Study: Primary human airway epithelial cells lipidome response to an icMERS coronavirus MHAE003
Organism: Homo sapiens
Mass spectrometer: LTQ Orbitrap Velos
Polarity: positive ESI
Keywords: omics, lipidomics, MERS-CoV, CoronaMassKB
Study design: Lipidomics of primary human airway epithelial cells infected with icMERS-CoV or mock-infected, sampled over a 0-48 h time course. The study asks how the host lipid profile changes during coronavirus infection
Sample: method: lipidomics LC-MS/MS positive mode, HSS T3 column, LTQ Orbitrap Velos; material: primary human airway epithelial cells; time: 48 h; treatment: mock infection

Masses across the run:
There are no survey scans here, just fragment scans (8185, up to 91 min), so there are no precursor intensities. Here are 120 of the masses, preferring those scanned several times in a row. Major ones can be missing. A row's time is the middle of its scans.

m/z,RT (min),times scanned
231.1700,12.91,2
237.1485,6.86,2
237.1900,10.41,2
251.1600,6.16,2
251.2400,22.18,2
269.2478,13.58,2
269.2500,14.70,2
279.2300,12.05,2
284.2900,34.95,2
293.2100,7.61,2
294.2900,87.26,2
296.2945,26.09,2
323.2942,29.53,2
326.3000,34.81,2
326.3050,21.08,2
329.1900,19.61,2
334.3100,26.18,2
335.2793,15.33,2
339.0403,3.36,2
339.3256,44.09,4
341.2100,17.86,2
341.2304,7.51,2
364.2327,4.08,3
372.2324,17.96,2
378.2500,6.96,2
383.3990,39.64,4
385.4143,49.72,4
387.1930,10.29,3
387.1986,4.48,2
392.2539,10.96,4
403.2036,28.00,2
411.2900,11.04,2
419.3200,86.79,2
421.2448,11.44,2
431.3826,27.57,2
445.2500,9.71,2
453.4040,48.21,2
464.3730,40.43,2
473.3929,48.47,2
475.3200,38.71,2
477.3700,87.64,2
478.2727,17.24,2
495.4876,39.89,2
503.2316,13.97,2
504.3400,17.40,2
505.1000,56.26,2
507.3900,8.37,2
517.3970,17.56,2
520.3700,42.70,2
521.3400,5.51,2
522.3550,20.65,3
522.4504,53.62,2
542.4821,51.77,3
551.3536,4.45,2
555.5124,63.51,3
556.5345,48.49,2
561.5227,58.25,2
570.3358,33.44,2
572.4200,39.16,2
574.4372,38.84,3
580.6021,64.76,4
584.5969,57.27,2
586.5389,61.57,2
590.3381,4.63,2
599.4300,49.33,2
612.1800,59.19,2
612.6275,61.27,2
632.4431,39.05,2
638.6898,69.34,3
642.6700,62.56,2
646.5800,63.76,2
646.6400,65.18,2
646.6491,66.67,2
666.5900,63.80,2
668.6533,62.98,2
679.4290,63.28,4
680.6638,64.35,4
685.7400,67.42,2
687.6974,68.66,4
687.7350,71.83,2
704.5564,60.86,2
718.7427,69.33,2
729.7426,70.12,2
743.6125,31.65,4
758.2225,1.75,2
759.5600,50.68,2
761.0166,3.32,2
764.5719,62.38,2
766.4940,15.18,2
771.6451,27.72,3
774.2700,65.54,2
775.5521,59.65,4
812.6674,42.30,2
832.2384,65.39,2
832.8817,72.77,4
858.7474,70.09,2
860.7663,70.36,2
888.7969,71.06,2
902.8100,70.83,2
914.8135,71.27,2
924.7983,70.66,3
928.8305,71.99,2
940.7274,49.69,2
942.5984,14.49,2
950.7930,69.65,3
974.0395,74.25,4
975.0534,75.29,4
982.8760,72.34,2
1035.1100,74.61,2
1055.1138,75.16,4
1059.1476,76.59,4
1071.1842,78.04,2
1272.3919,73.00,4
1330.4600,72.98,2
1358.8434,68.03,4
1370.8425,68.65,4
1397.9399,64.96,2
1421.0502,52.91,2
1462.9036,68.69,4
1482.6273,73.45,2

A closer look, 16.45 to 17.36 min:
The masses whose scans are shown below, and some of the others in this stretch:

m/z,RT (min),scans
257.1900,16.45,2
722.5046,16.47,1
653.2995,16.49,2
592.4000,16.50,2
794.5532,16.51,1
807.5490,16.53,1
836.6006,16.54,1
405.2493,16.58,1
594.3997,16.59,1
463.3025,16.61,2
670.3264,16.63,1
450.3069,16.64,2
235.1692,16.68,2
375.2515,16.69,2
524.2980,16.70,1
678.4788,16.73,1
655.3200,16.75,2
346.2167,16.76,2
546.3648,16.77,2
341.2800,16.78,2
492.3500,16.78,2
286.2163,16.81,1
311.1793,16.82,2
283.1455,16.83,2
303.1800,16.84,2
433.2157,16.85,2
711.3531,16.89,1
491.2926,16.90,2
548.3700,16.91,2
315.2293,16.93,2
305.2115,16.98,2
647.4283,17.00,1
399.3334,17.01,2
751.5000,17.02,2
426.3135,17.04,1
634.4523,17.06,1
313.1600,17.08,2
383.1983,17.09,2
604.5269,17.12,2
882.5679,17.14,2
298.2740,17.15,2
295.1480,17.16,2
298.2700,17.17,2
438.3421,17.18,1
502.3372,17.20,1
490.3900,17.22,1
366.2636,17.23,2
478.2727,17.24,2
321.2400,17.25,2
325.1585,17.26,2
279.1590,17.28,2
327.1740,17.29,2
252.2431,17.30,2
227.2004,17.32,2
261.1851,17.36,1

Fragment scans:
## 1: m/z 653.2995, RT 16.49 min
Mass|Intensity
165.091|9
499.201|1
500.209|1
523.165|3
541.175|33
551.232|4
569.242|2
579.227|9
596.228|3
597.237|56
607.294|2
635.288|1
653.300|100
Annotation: Losses from the precursor: C4H8 to 597.237. Formula candidates: C29H49O16+ 0.82. If right, neutral C29H48O16, [M+H]+. If C29H49O16+: fragment formulas: 597.237 C25H41O16+, 579.227 C25H39O15+, 551.232 C24H39O14+, 541.175 C21H33O16+, 523.165 C21H31O15+, 165.091 C10H13O2+.

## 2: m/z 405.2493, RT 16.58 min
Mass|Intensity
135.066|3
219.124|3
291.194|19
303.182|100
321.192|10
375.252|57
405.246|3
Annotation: Formula candidates: C21H33N4O4+ 0.11.

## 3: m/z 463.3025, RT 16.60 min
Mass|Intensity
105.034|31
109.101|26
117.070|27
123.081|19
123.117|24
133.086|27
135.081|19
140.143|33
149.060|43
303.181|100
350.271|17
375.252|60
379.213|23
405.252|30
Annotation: Small ions: 140.143 C9H18N+, 133.086 C6H13O3+, 123.117 C9H15+, 123.081 C8H11O+, 117.070 C9H9+, 109.101 C8H13+. Commonly read as 133.086 (polyethylene glycol unit), though other structures fit.

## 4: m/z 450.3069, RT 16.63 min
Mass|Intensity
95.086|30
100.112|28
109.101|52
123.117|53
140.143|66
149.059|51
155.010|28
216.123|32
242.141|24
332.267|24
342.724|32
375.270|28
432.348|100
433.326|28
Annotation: Small ions: 140.143 C9H18N+, 123.117 C9H15+, 109.101 C8H13+, 100.112 C6H14N+, 95.086 C7H11+.

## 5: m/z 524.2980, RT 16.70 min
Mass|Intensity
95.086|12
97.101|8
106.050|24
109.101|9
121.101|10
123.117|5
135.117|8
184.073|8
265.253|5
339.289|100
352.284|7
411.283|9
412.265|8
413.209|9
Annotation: Tentatively the lipid LPS 18:1 (C24H46NO9P, [M+H]+). Confidence 0.51.
Peaks: 95.086 C7H11+ | 97.101 C7H13+ | 106.050 C3H8NO3+ | 109.101 C8H13+ | 121.101 C9H13+ | 123.117 C9H15+ | 135.117 C10H15+ | 184.073 C5H15NO4P+ | 265.253 C18H33O+ | 339.289 C21H39O3+ | 352.284 C21H38NO3+ | 413.209 C21H34O6P+

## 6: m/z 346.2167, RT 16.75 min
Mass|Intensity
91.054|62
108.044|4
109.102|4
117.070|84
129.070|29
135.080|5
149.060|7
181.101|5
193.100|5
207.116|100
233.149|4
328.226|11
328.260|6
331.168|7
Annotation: Best ion formula, uncertain: C24H28NO+. Confidence 0.60.
Peaks: 91.054 C7H7+ | 117.070 C9H9+ | 129.070 C10H9+ | 135.080 C9H11O+ | 181.101 C14H13+ | 207.116 C16H15+

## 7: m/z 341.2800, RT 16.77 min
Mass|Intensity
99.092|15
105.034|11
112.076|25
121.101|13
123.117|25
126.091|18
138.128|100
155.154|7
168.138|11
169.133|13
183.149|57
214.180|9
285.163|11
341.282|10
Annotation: Best ion formula, uncertain: C19H37N2O3+. Confidence 0.63.
Peaks: 99.092 C5H11N2+ | 105.034 C7H5O+ | 112.076 C6H10NO+ | 121.101 C9H13+ | 123.117 C9H15+ | 126.091 C7H12NO+ | 138.128 C9H16N+ | 155.154 C9H19N2+ | 168.138 C10H18NO+ | 169.133 C9H17N2O+ | 183.149 C10H19N2O+ | 214.180 C12H24NO2+ | 341.282 C19H37N2O3+ precursor

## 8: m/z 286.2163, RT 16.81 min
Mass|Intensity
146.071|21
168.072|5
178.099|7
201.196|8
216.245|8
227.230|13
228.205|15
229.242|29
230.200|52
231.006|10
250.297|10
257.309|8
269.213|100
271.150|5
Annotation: Best ion formula, uncertain: C19H28NO+.

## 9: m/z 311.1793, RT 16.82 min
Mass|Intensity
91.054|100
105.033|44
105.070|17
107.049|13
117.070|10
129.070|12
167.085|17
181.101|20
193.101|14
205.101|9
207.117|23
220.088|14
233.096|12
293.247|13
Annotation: Small ions: 129.070 C10H9+, 117.070 C9H9+, 105.070 C8H9+, 91.054 C7H7+. Commonly read as 91.054 (benzyl or tropylium), though other structures fit. Formula candidates: C21H24FO+ 0.16.

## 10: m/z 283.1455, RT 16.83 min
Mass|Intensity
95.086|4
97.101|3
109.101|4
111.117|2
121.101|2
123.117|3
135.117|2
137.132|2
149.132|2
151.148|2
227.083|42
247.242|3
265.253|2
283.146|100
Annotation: Losses from the precursor: C4H8 to 227.083. Small ions: 137.132 C10H17+, 123.117 C9H15+, 111.117 C8H15+, 109.101 C8H13+, 97.101 C7H13+, 95.086 C7H11+. Formula candidates: C16H24ClO2+ 0.11.

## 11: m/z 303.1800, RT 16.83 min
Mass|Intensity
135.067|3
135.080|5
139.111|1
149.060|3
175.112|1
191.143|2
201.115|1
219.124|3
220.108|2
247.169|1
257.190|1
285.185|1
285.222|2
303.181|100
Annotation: Formula candidates: C16H23N4O2+ 0.13.

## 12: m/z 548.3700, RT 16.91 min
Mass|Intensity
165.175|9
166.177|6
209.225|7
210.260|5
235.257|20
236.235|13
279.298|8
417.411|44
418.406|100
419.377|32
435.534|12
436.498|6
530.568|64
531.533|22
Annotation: Best ion formula, uncertain: C28H55NO7P+. This scan alone may not settle the call. Some main peaks are unassigned, so the spectrum may be mixed.

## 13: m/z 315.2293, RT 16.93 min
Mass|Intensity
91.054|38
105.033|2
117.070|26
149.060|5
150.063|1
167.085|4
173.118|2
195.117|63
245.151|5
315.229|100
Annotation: Small ions: 91.054 C7H7+. Commonly read as 91.054 (benzyl or tropylium), though other structures fit.

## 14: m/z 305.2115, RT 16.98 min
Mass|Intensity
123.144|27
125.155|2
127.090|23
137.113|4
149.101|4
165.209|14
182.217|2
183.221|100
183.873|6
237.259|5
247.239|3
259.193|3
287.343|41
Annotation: The ion is C19H29O3+. This scan alone may not settle the call. Some main peaks are unassigned, so the spectrum may be mixed.

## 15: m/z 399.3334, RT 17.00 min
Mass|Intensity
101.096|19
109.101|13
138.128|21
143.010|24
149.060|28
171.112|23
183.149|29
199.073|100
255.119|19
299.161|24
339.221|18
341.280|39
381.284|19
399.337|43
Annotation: Small ions: 138.128 C9H16N+, 109.101 C8H13+.

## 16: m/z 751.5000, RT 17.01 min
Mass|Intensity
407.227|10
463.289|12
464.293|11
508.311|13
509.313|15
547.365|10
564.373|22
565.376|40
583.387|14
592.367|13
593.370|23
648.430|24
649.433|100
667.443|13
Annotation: Formula candidates: C41H72N2O8P+ 0.34.

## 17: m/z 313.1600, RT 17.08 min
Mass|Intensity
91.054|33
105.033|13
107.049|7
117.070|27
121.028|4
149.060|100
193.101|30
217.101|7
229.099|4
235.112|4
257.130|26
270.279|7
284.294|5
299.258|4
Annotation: Best ion formula, uncertain: C23H21O+. This spectrum alone may not be enough to confirm it.

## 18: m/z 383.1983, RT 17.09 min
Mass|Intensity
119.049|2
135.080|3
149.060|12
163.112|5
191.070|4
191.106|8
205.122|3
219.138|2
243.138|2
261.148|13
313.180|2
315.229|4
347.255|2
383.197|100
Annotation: C22H27N2O4+; most likely C22H26N2O4 as [M+H]+. No structure assigned. Confidence 0.71.
Peaks: 119.049 C8H7O+ | 135.080 C9H11O+ | 149.060 C9H9O2+ | 163.112 C11H15O+ | 191.070 C11H11O3+ | 191.106 C12H15O2+ | 205.122 C13H17O2+ | 219.138 C14H19O2+ | 243.138 C16H19O2+ | 261.148 C16H21O3+ | 313.180 C20H25O3+ | 383.197 C22H27N2O4+ precursor

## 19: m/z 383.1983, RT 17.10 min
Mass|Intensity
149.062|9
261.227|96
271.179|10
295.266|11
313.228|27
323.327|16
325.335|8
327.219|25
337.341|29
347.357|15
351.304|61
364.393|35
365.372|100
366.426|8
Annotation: Best ion formula, uncertain: C22H27N2O4+. This scan alone may not settle the call. Some main peaks are unassigned, so the spectrum may be mixed.

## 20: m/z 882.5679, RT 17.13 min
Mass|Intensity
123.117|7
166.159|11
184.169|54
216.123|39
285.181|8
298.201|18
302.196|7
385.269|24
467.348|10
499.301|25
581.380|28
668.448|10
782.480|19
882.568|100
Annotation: Small ions: 166.159 C11H20N+, 123.117 C9H15+.

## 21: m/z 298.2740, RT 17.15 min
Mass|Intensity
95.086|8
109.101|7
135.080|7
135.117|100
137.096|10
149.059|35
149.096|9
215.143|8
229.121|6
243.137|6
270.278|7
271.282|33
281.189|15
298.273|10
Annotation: Best ion formula, uncertain: C18H36NO2+. Confidence 0.76.
Peaks: 95.086 C7H11+ | 109.101 C8H13+ | 135.080 C9H11O+ | 135.117 C10H15+ | 137.096 C9H13O+ | 149.096 C10H13O+ | 270.278 C17H36NO+ | 298.273 C18H36NO2+ precursor

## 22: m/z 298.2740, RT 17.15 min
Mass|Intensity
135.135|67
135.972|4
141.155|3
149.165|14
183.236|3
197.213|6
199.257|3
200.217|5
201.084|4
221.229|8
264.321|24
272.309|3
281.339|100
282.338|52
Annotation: Best ion formula, uncertain: C18H36NO2+. Some main peaks are unassigned, so the spectrum may be mixed.

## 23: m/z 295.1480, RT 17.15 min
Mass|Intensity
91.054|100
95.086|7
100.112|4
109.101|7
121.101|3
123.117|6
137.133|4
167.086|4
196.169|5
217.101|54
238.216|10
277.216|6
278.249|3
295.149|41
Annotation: Losses from the precursor: C6H6 to 217.101. Small ions: 123.117 C9H15+, 109.101 C8H13+, 95.086 C7H11+, 91.054 C7H7+. Commonly read as 91.054 (benzyl or tropylium), though other structures fit. Formula candidates: C23H19+ 0.46.

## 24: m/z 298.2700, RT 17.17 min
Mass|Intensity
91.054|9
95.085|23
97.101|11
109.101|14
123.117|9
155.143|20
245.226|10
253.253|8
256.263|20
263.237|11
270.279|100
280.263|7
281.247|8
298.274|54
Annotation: Small ions: 97.101 C7H13+, 95.085 C7H11+, 91.054 C7H7+.

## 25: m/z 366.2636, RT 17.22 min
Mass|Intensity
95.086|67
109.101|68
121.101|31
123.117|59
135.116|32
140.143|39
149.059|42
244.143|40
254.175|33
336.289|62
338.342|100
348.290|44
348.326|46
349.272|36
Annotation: Best ion formula, uncertain: C21H36NO4+.

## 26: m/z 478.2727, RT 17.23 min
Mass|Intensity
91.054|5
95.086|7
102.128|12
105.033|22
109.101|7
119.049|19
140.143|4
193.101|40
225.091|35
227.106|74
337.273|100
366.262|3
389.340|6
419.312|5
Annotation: Small ions: 109.101 C8H13+, 102.128 C6H16N+, 95.086 C7H11+. Formula candidates: C25H40N3O4S+ 0.09.

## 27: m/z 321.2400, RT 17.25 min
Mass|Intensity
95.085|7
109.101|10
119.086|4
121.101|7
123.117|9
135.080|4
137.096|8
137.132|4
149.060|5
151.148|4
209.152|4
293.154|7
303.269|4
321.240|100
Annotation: Best ion formula, uncertain: C18H34NaO3+. This spectrum alone may not be enough to confirm it. Confidence 0.59.
Peaks: 95.085 C7H11+ | 109.101 C8H13+ | 119.086 C9H11+ | 121.101 C9H13+ | 123.117 C9H15+ | 135.080 C9H11O+ | 137.096 C9H13O+ | 137.132 C10H17+ | 151.148 C11H19+ | 209.152 C11H22NaO2+ | 321.240 C18H34NaO3+ precursor

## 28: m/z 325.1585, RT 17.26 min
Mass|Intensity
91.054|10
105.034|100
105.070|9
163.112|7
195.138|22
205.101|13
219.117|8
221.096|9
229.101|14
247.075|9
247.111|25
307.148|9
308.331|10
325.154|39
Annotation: C24H21O+; most likely C24H20O as [M+H]+. No structure assigned. Confidence 0.73.
Peaks: 91.054 C7H7+ | 105.034 C7H5O+ | 105.070 C8H9+ | 205.101 C16H13+ | 219.117 C17H15+ | 221.096 C16H13O+ | 229.101 C18H13+ | 247.111 C18H15O+ | 307.148 C24H19+

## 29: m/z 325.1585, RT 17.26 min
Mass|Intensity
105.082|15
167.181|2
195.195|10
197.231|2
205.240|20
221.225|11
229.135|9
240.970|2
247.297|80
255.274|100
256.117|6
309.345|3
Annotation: Best ion formula, uncertain: C24H21O+. This scan alone may not settle the call. Some main peaks are unassigned, so the spectrum may be mixed.

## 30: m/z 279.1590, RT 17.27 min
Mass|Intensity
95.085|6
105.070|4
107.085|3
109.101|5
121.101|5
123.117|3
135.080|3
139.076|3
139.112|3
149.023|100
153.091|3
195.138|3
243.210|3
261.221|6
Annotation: C16H23O4+; most likely C16H22O4 as [M+H]+. No structure assigned. Confidence 0.94. Class: Benzene and substituted derivatives.
Peaks: 95.085 C7H11+ | 109.101 C8H13+ | 121.101 C9H13+ | 149.023 C8H5O3+

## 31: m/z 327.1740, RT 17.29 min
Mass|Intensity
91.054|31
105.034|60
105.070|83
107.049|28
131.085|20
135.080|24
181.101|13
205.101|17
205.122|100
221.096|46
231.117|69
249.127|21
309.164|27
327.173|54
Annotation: C24H23O+; most likely C24H22O as [M+H]+. No structure assigned. Confidence 0.79.
Peaks: 91.054 C7H7+ | 105.034 C7H5O+ | 105.070 C8H9+ | 107.049 C7H7O+ | 131.085 C10H11+ | 135.080 C9H11O+ | 181.101 C14H13+ | 205.101 C16H13+ | 221.096 C16H13O+ | 231.117 C18H15+ | 249.127 C18H17O+ | 309.164 C24H21+ | 327.173 C24H23O+ precursor

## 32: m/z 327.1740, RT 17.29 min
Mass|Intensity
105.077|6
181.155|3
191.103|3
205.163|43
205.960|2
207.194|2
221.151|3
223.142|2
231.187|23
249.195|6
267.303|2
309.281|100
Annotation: The ion is C24H23O+. This scan alone may not settle the call. Some main peaks are unassigned, so the spectrum may be mixed.

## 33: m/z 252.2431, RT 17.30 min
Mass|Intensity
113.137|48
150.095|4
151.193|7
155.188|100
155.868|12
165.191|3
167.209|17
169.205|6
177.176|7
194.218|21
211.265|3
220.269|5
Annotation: The ion is C15H30N3+. This scan alone may not settle the call. Some main peaks are unassigned, so the spectrum may be mixed.

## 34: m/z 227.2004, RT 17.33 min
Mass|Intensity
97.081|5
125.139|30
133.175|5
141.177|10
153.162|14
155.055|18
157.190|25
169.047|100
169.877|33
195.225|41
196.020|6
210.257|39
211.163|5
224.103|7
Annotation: The ion is C14H27O2+. This scan alone may not settle the call. Some main peaks are unassigned, so the spectrum may be mixed.

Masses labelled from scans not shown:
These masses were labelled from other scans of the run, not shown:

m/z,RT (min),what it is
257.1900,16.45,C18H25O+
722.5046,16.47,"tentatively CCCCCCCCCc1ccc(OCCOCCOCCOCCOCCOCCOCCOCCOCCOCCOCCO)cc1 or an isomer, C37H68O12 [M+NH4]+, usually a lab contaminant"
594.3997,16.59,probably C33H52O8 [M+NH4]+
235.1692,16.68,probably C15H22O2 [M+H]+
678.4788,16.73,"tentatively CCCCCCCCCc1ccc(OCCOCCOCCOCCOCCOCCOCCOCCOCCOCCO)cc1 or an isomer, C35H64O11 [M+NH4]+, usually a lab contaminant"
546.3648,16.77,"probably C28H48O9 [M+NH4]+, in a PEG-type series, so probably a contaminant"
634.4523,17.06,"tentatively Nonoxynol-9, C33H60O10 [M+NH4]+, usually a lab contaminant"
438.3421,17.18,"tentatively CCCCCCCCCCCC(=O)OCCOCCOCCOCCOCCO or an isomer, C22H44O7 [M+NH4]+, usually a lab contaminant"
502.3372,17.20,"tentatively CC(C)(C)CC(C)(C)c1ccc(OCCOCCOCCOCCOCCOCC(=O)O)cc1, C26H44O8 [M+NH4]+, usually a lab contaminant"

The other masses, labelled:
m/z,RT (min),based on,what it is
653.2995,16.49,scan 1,not assigned
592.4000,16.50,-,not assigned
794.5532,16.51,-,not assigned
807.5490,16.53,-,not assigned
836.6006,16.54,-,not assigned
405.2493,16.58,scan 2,not assigned
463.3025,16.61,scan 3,not assigned
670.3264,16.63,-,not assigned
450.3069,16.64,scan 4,not assigned
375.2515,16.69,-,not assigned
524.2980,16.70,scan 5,"tentatively LPS 18:1, C24H46NO9P [M+H]+"
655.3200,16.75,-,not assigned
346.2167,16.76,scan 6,tentatively C24H28NO+
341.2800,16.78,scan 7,tentatively C19H37N2O3+
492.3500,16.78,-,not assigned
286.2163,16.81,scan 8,tentatively C19H28NO+
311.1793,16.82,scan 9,not assigned
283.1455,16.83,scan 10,not assigned
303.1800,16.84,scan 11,not assigned
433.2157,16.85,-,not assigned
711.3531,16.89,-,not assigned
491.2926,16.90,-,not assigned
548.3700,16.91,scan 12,tentatively C28H55NO7P+ (the spectrum may be mixed)
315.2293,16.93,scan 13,not assigned
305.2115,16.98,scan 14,probably C19H29O3+ (the spectrum may be mixed)
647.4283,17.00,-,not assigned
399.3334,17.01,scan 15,not assigned
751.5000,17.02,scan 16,not assigned
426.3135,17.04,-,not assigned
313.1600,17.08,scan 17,tentatively C23H21O+
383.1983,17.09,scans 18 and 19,probably C22H26N2O4 [M+H]+
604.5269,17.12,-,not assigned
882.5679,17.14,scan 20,not assigned
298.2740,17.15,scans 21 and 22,tentatively C18H36NO2+
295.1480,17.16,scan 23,not assigned
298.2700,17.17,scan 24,not assigned
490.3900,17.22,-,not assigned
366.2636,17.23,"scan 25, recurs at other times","tentatively C21H36NO4+ (perhaps background, or a peak's tail)"
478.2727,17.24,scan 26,not assigned
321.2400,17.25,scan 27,tentatively C18H34NaO3+
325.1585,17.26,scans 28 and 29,probably C24H20O [M+H]+
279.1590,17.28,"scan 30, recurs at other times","probably C16H22O4 [M+H]+ (perhaps background, or a peak's tail)"
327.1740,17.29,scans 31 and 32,probably C24H22O [M+H]+
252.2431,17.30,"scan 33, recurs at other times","probably C15H30N3+ (the spectrum may be mixed) (perhaps background, or a peak's tail)"
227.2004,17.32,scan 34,probably C14H27O2+ (the spectrum may be mixed)
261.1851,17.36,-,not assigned